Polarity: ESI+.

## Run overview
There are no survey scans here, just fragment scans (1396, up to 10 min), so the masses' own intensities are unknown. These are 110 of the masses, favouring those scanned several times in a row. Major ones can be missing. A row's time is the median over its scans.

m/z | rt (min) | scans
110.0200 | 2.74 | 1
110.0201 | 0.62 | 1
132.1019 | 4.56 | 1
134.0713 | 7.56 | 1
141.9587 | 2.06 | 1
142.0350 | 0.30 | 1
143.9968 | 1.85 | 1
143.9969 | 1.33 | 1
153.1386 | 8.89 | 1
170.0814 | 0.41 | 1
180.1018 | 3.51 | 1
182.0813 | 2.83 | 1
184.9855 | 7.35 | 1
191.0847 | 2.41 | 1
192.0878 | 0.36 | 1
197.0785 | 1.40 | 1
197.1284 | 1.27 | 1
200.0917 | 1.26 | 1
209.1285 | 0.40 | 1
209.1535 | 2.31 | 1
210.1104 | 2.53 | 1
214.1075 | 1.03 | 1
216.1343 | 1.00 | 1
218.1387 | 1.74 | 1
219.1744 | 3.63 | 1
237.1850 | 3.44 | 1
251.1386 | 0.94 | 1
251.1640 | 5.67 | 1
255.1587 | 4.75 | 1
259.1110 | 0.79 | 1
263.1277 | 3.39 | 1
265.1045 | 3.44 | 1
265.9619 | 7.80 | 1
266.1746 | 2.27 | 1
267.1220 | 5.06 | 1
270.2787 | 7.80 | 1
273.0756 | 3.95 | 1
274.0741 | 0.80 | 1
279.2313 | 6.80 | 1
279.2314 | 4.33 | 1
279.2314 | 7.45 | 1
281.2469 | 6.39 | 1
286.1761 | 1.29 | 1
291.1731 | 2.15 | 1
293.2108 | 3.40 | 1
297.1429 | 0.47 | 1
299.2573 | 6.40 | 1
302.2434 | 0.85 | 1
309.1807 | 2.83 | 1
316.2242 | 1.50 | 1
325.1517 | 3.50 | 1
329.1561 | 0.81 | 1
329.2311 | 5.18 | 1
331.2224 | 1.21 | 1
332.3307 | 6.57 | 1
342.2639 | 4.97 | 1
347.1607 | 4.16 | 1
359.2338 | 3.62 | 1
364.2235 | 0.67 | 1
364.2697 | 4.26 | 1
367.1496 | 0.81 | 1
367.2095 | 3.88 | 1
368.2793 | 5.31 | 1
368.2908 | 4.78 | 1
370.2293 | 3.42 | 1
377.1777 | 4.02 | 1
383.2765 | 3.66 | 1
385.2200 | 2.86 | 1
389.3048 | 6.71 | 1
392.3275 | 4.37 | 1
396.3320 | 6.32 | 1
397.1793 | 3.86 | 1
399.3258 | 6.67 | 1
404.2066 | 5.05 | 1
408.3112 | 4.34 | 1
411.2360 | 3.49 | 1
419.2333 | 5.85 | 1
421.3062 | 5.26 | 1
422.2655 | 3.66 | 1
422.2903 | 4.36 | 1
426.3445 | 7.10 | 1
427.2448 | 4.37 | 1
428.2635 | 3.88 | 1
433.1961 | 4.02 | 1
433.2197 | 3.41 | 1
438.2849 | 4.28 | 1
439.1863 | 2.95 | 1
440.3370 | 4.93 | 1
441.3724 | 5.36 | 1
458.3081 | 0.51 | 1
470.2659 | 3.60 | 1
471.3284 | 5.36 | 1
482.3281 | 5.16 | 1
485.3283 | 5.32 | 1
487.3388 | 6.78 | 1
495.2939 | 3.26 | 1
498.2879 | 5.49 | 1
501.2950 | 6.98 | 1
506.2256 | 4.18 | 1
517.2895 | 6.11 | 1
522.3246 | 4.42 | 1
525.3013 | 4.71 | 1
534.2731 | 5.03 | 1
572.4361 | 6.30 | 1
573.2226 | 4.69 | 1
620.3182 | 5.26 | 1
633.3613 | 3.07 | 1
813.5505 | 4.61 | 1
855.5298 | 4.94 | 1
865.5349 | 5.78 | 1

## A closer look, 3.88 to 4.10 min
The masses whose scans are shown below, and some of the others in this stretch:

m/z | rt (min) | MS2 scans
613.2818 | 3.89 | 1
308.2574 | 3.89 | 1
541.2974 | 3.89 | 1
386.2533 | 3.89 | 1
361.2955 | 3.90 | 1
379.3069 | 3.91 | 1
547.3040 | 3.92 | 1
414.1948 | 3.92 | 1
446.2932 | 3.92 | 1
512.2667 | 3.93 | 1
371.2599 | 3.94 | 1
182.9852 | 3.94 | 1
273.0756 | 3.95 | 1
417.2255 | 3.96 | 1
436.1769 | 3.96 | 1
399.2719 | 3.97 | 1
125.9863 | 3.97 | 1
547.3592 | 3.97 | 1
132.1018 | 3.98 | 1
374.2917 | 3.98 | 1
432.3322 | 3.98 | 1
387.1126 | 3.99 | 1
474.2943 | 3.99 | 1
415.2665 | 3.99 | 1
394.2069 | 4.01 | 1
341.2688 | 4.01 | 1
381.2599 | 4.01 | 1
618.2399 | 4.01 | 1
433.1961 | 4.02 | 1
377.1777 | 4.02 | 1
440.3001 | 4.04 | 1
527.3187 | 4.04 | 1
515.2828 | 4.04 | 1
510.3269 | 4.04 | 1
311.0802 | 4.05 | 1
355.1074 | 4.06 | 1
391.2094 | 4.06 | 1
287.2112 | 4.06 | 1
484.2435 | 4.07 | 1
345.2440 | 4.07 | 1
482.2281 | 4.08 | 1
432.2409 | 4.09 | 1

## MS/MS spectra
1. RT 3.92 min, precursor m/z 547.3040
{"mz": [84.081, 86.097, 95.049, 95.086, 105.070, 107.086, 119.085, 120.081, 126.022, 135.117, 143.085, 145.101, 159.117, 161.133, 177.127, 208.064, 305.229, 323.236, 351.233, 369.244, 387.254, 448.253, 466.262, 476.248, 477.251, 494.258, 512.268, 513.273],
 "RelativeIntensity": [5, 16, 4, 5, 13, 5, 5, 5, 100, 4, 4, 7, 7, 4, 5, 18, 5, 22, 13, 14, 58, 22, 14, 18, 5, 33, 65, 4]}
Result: Ion formula probably C26H47N2O8S+. This ion alone may not settle the call.
Peaks: 84.081: C5H10N+ | 86.097: C5H12N+ | 95.049: C6H7O+ | 95.086: C7H11+ | 105.070: C8H9+ | 107.086: C8H11+ | 119.085: C9H11+ | 120.081: C8H10N+ | 126.022: C2H8NO3S+ | 135.117: C10H15+ | 145.101: C11H13+ | 159.117: C12H15+ | 161.133: C12H17+ | 177.127: C12H17O+ | 208.064: C7H14NO4S+ | 305.229: C20H33S+ | 387.254: C24H35O4+ | 448.253: C25H38NO4S+ | 466.262: C25H40NO5S+ | 476.248: C26H38NO5S+ | 494.258: C26H40NO6S+ (loss of 2 H2O + NH3) | 512.268: C26H42NO7S+ (loss of H2O + NH3)

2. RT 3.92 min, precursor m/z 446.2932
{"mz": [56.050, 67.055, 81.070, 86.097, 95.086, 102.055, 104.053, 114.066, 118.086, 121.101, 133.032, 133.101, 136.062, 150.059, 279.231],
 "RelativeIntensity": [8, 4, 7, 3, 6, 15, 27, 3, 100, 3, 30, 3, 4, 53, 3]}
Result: Ion C23H44NO5S+, likely [M+H]+ of C23H43NO5S; structure open. Likely class: Carboxylic acids and derivatives.
Peaks: 56.050: C3H6N+ | 81.070: C6H9+ | 95.086: C7H11+ | 102.055: C4H8NO2+ | 104.053: C4H10NS+ | 118.086: C5H12NO2+ | 133.032: C5H9O2S+ | 150.059: C5H12NO2S+

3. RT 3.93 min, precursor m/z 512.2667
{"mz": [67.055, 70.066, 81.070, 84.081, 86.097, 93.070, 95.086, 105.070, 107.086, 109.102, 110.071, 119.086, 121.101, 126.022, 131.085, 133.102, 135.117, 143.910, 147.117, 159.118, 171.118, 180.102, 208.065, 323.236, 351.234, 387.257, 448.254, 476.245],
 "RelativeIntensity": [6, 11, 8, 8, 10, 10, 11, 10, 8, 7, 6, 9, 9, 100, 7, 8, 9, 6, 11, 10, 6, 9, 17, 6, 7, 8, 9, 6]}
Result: Ion C26H42NO7S+, likely [M+H]+ of C26H41NO7S; structure open.
Peaks: 67.055: C5H7+ | 70.066: C4H8N+ | 81.070: C6H9+ | 84.081: C5H10N+ | 86.097: C5H12N+ | 93.070: C7H9+ | 95.086: C7H11+ | 105.070: C8H9+ | 107.086: C8H11+ | 109.102: C8H13+ | 119.086: C9H11+ | 121.101: C9H13+ | 126.022: C2H8NO3S+ | 131.085: C10H11+ | 133.102: C10H13+ | 135.117: C10H15+ | 147.117: C11H15+ | 159.118: C12H15+ | 171.118: C13H15+ | 180.102: C10H14NO2+ | 323.236: C23H31O+ | 351.234: C21H35O2S+ | 387.257: C21H39O4S+ | 448.254: C25H38NO4S+ (loss of CH2O2 + H2O) | 476.245: C26H38NO5S+ (loss of 2 H2O)

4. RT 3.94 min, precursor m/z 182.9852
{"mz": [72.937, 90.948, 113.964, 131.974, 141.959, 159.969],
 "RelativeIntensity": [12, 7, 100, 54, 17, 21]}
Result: Likely inorganic or metal-containing ion.

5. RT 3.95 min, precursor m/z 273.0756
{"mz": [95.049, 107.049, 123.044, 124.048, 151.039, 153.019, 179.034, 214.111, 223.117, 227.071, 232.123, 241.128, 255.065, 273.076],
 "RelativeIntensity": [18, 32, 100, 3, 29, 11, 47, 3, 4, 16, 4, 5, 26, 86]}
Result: Tentatively BIDD:ER0071, O=C1c2c(O)cc(O)cc2OCC1c1ccc(O)cc1 (C15H12O5, [M+H]+). Likely class: Isoflavonoids.
Peaks: 95.049: C6H7O+ | 107.049: C7H7O+ | 123.044: C7H7O2+ | 151.039: C8H7O3+ | 153.019: C7H5O4+ | 179.034: C9H7O4+ (loss of C6H6O) | 227.071: C14H11O3+ (loss of CH2O2) | 255.065: C15H11O4+ (loss of H2O) | 273.076: precursor
Structure candidates for C15H12O5 [M+H]+, most likely first: BIDD:ER0071, O=C1c2c(O)cc(O)cc2OCC1c1ccc(O)cc1, p=53% | 6-Hydroxydihydrodaidzein, O=C1c2cc(O)c(O)cc2OCC1c1ccc(O)cc1, p=18% | 8-Hydroxydihydrodaidzein, O=C1c2ccc(O)c(O)c2OCC1c1ccc(O)cc1, p=5% | 7,8-dihydroxy-3-(4-hydroxyphenyl)-3,4-dihydrochromen-2-one, O=C1Oc2c(ccc(O)c2O)CC1c1ccc(O)cc1, p=4% | none of these, p=20%

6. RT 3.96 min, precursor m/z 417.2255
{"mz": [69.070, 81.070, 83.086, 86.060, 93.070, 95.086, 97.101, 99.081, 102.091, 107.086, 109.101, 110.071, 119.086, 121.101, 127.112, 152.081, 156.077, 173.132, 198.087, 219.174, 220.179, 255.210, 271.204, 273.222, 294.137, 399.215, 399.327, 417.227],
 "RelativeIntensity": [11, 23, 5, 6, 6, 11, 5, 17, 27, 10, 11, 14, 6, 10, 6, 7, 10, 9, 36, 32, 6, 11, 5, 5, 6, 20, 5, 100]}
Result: Mass differences fit H2O to 399.215. Small ions: 173.132 C13H17+, 152.081 C7H10N3O+, 127.112 C8H15O+, 121.101 C9H13+, 119.086 C9H11+, 109.101 C8H13+, 107.086 C8H11+, 102.091 C5H12NO+, 99.081 C6H11O+, 97.101 C7H13+, 95.086 C7H11+, 93.070 C7H9+, 86.060 C4H8NO+, 83.086 C6H11+, 81.070 C6H9+, 69.070 C5H9+. Ranked ion formulas (unconfirmed): C20H29N6O4+ 0.10.

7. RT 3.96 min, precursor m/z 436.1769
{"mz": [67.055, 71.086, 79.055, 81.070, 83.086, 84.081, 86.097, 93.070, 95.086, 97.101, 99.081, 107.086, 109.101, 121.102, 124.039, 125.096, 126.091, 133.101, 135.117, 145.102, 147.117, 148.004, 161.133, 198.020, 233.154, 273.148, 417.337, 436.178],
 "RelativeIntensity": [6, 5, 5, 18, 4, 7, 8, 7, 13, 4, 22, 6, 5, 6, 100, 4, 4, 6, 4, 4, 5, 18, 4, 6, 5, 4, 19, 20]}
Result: Ion C20H31NNaO6S+, likely [M+Na]+ of C20H31NO6S; structure open. This ion alone may not settle the call.
Peaks: 67.055: C5H7+ | 71.086: C5H11+ | 79.055: C6H7+ | 81.070: C6H9+ | 84.081: C5H10N+ | 86.097: C5H12N+ | 93.070: C7H9+ | 95.086: C7H11+ | 99.081: C6H11O+ | 107.086: C8H11+ | 109.101: C8H13+ | 121.102: C9H13+ | 124.039: C6H6NO2+ | 125.096: C8H13O+ | 126.091: C7H12NO+ | 133.101: C10H13+ | 135.117: C10H15+ | 145.102: C11H13+ | 147.117: C11H15+ | 233.154: C15H21O2+ | 436.178: precursor

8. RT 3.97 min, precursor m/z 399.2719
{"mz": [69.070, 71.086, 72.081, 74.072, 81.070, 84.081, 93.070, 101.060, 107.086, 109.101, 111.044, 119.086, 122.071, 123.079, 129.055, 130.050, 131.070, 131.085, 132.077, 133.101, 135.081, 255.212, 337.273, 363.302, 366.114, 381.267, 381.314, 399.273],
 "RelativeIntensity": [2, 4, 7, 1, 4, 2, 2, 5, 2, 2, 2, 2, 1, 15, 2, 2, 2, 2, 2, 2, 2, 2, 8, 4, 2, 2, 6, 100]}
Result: Small ions: 135.081 C9H11O+, 133.101 C10H13+, 131.085 C10H11+, 131.070 C6H11O3+, 130.050 C5H8NO3+, 129.055 C6H9O3+, 122.071 C6H8N3+, 119.086 C9H11+, 111.044 C6H7O2+, 109.101 C8H13+, 107.086 C8H11+, 101.060 C5H9O2+, 93.070 C7H9+, 84.081 C5H10N+, 81.070 C6H9+, 74.072 C2H8N3+, 72.081 C4H10N+, 71.086 C5H11+, 69.070 C5H9+.

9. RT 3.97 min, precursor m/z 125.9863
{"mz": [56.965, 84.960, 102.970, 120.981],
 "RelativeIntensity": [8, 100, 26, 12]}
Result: Reads as calcium adduct ion (CaC3H4NO2+).

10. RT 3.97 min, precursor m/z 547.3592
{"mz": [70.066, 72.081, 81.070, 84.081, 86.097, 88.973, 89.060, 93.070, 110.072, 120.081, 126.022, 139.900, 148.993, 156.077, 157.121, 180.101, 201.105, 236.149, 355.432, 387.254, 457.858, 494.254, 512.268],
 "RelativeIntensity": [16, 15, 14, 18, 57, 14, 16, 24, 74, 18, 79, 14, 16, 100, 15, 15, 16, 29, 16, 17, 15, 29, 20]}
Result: Small ions: 156.077 C6H10N3O2+, 120.081 C8H10N+, 93.070 C7H9+, 89.060 C4H9O2+, 86.097 C5H12N+, 84.081 C5H10N+, 81.070 C6H9+, 72.081 C4H10N+, 70.066 C4H8N+.

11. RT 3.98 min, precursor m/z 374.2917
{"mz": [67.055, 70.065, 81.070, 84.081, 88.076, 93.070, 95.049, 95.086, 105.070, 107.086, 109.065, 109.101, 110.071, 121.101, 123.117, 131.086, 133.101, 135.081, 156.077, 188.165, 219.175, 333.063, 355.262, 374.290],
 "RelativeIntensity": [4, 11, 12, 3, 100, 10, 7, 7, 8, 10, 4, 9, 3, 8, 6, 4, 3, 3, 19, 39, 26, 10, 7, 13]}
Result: Ion formula probably C20H40NO5+. A better scan would help confirm this.
Peaks: 70.065: C4H8N+ | 81.070: C6H9+ | 88.076: C4H10NO+ | 93.070: C7H9+ | 95.049: C6H7O+ | 95.086: C7H11+ | 105.070: C8H9+ | 107.086: C8H11+ | 109.101: C8H13+ | 121.101: C9H13+ | 123.117: C9H15+ | 188.165: C10H22NO2+ | 374.290: precursor

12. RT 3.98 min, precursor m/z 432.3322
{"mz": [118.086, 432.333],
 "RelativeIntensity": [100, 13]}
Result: Small ions: 118.086 C5H12NO2+. Ranked ion formulas (unconfirmed): C23H46NO6+ 0.83.

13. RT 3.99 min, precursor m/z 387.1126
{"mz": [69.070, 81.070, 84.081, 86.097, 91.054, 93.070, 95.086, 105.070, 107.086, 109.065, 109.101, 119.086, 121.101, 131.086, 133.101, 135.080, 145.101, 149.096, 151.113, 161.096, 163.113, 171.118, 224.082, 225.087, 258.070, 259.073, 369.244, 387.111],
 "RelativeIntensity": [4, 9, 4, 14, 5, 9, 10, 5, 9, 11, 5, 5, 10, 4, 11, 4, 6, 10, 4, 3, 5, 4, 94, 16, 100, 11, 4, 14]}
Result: Mass differences fit C5H7NO3 to 258.070. Small ions: 145.101 C11H13+, 133.101 C10H13+, 121.101 C9H13+, 119.086 C9H11+, 109.101 C8H13+, 109.065 C7H9O+, 107.086 C8H11+, 105.070 C8H9+, 95.086 C7H11+, 93.070 C7H9+, 91.054 C7H7+, 86.097 C5H12N+, 81.070 C6H9+. Ranked ion formulas (unconfirmed): C18H19N4O4S+ 0.26.

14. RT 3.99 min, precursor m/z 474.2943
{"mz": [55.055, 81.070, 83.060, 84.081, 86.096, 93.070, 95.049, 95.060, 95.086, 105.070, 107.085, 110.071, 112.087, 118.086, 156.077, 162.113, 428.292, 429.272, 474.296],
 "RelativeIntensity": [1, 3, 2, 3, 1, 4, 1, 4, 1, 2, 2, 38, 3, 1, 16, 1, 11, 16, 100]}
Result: The ion is C26H40N3O5+.
Peaks: 81.070: C6H9+ | 83.060: C4H7N2+ | 84.081: C5H10N+ | 93.070: C7H9+ | 95.060: C5H7N2+ | 105.070: C8H9+ | 107.085: C8H11+ | 110.071: C5H8N3+ | 112.087: C5H10N3+ | 156.077: C6H10N3O2+ | 428.292: C25H38N3O3+ (loss of CH2O2) | 474.296: precursor

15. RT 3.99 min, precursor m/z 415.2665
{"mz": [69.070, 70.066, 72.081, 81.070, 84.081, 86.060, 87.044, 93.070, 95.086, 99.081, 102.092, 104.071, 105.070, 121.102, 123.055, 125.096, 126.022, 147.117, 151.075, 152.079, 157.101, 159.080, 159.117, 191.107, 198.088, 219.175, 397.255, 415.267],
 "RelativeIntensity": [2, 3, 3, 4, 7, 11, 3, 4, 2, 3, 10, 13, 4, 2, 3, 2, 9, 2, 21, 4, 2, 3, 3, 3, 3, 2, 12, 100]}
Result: Mass differences fit H2O to 397.255. Small ions: 159.117 C12H15+, 157.101 C12H13+, 147.117 C11H15+, 121.102 C9H13+, 105.070 C8H9+, 104.071 C4H10NO2+, 102.092 C5H12NO+, 99.081 C6H11O+, 95.086 C7H11+, 93.070 C7H9+, 87.044 C4H7O2+, 86.060 C4H8NO+, 84.081 C5H10N+, 81.070 C6H9+, 72.081 C4H10N+, 70.066 C4H8N+, 69.070 C5H9+.

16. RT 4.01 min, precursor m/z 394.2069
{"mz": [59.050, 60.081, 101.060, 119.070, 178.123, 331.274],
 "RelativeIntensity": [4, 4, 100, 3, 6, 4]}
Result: Ion C17H32NO9+, likely [M+NH4]+ of C17H28O9; structure open. Likely class: Carboxylic acids and derivatives. This ion alone may not settle the call.
Peaks: 101.060: C5H9O2+ | 178.123: C11H16NO+

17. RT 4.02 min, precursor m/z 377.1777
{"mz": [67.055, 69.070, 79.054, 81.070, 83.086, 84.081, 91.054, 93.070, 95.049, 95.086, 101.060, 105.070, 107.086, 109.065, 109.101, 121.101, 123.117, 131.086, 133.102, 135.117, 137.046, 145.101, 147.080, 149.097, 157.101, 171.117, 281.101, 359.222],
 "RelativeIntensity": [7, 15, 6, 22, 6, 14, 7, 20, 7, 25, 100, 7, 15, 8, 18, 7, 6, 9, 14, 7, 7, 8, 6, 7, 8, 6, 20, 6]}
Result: Small ions: 171.117 C13H15+, 157.101 C12H13+, 149.097 C10H13O+, 145.101 C11H13+, 137.046 C5H5N4O+, 135.117 C10H15+, 133.102 C10H13+, 131.086 C10H11+, 123.117 C9H15+, 121.101 C9H13+, 109.101 C8H13+, 109.065 C7H9O+, 107.086 C8H11+, 105.070 C8H9+, 101.060 C5H9O2+, 95.086 C7H11+, 93.070 C7H9+, 91.054 C7H7+, 84.081 C5H10N+, 83.086 C6H11+, 81.070 C6H9+, 79.054 C6H7+, 69.070 C5H9+, 67.055 C5H7+.

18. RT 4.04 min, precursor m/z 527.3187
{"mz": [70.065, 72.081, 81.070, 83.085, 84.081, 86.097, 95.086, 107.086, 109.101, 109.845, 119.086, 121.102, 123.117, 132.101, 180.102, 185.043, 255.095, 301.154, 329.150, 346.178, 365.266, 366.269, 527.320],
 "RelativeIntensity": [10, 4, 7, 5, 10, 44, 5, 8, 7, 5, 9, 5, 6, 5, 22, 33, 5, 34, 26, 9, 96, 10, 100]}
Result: Mass differences fit C6H10O5 to 365.266. Small ions: 123.117 C9H15+, 121.102 C9H13+, 119.086 C9H11+, 109.101 C8H13+, 107.086 C8H11+, 95.086 C7H11+, 86.097 C5H12N+, 84.081 C5H10N+, 81.070 C6H9+, 70.065 C4H8N+.

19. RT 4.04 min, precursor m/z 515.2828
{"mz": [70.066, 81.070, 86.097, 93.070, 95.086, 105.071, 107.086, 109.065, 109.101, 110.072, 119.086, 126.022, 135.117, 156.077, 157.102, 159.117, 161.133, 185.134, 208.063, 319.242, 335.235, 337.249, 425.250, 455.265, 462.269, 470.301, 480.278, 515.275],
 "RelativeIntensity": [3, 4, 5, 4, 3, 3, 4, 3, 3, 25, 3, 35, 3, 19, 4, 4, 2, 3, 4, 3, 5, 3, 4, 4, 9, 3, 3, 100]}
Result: Small ions: 161.133 C12H17+, 159.117 C12H15+, 157.102 C12H13+, 135.117 C10H15+, 119.086 C9H11+, 109.101 C8H13+, 107.086 C8H11+, 105.071 C8H9+, 95.086 C7H11+, 93.070 C7H9+, 86.097 C5H12N+, 81.070 C6H9+, 70.066 C4H8N+.

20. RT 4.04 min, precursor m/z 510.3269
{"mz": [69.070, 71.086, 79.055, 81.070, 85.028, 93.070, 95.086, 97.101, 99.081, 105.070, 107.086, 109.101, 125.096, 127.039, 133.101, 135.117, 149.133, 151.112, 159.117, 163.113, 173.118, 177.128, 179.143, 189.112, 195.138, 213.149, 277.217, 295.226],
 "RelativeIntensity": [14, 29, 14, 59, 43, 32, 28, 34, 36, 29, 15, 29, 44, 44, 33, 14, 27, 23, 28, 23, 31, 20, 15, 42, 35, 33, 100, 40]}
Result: Ion C24H48NO10+, likely [M+NH4]+ of C24H44O10; structure open.
Peaks: 69.070: C5H9+ | 71.086: C5H11+ | 79.055: C6H7+ | 81.070: C6H9+ | 85.028: C4H5O2+ | 93.070: C7H9+ | 95.086: C7H11+ | 97.101: C7H13+ | 99.081: C6H11O+ | 105.070: C8H9+ | 107.086: C8H11+ | 109.101: C8H13+ | 125.096: C8H13O+ | 127.039: C6H7O3+ | 133.101: C10H13+ | 135.117: C10H15+ | 149.133: C11H17+ | 151.112: C10H15O+ | 159.117: C12H15+ | 163.113: C11H15O+ | 173.118: C9H17O3+ | 177.128: C12H17O+ | 179.143: C12H19O+ | 189.112: C9H17O4+ | 195.138: C12H19O2+ | 213.149: C12H21O3+ | 277.217: C18H29O2+

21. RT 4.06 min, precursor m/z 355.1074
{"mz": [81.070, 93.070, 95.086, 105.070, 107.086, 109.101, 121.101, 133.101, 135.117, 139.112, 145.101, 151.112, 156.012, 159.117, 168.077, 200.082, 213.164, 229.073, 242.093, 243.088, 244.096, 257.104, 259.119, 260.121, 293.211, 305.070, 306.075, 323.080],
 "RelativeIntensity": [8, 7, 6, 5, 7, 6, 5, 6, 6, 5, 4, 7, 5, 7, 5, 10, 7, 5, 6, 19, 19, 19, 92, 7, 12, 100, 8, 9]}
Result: Ion C14H19N4O5S+, likely [M+H]+ of C14H18N4O5S; structure open.
Peaks: 81.070: C6H9+ | 93.070: C7H9+ | 95.086: C7H11+ | 105.070: C8H9+ | 107.086: C8H11+ | 109.101: C8H13+ | 121.101: C9H13+ | 133.101: C10H13+ | 135.117: C10H15+ | 139.112: C9H15O+ | 145.101: C11H13+ | 151.112: C10H15O+ | 156.012: C6H6NO2S+ | 159.117: C12H15+ | 168.077: C7H10N3O2+ | 200.082: C11H10N3O+ | 229.073: C11H9N4O2+ | 242.093: C13H12N3O2+ | 243.088: C12H11N4O2+ | 244.096: C12H12N4O2+• | 257.104: C13H13N4O2+ | 259.119: C13H15N4O2+ (loss of CH4O3S) | 305.070: C13H13N4O3S+ | 323.080: C13H15N4O4S+ (loss of CH4O)

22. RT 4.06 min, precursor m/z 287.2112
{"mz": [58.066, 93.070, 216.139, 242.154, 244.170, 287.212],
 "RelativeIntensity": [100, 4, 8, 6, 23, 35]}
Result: Ranked ion formulas (unconfirmed): C18H27N2O+ 0.55. Top candidate: [M+H]+ of C18H26N2O. Under C18H27N2O+: peaks explained: 244.170 C16H22NO+, 242.154 C16H20NO+, 216.139 C14H18NO+, 58.066 C3H8N+.

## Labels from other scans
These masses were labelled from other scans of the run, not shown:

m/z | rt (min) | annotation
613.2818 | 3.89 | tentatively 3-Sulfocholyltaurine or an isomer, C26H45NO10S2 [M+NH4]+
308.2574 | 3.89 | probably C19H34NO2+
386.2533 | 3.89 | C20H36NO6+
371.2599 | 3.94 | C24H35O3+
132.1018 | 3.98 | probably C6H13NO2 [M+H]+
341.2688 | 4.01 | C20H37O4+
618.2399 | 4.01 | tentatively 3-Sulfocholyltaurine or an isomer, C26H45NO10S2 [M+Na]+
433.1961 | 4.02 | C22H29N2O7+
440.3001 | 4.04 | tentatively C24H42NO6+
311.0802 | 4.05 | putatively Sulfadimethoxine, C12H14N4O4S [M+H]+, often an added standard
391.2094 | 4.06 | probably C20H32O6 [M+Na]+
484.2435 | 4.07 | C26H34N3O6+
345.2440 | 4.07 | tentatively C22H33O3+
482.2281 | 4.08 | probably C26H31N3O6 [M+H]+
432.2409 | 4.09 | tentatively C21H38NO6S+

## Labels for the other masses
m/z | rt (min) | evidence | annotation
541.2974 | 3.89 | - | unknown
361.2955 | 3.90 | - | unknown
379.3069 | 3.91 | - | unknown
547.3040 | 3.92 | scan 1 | tentatively C26H47N2O8S+
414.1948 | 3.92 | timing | probably [M+H]+ of the molecule that gives 436.1769 (C20H31NO6S)
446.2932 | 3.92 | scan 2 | probably C23H43NO5S [M+H]+
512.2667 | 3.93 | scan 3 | probably C26H41NO7S [M+H]+
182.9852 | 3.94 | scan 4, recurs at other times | probably an inorganic or metal-containing ion (perhaps background, or a peak's tail)
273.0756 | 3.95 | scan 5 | tentatively BIDD:ER0071, C15H12O5 [M+H]+
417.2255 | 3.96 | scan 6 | unknown
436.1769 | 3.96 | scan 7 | probably C20H31NO6S [M+Na]+
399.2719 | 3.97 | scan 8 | unknown
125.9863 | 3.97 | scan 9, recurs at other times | probably a calcium adduct ion (perhaps background, or a peak's tail)
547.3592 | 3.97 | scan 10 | unknown
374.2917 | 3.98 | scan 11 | tentatively C20H40NO5+
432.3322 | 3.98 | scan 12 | unknown
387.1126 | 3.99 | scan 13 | unknown
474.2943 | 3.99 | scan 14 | C26H40N3O5+
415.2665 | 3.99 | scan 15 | unknown
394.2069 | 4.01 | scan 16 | probably C17H28O9 [M+NH4]+
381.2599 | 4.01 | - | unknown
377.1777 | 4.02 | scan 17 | unknown
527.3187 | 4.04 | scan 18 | unknown
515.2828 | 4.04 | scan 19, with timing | probably [M+Na]+ of the molecule that gives 510.3269 (C24H44O10)
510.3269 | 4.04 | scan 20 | probably C24H44O10 [M+NH4]+
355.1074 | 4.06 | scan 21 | probably C14H18N4O5S [M+H]+
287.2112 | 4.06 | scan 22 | unknown

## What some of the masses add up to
- At 3.96 min, 2 masses probably come from one molecule, C20H31NO6S: 436.1769 [M+Na]+ and 414.1948 [M+H]+.
- At 4.04 min, 2 masses probably come from one molecule, C24H44O10: 510.3269 [M+NH4]+ and 515.2828 [M+Na]+.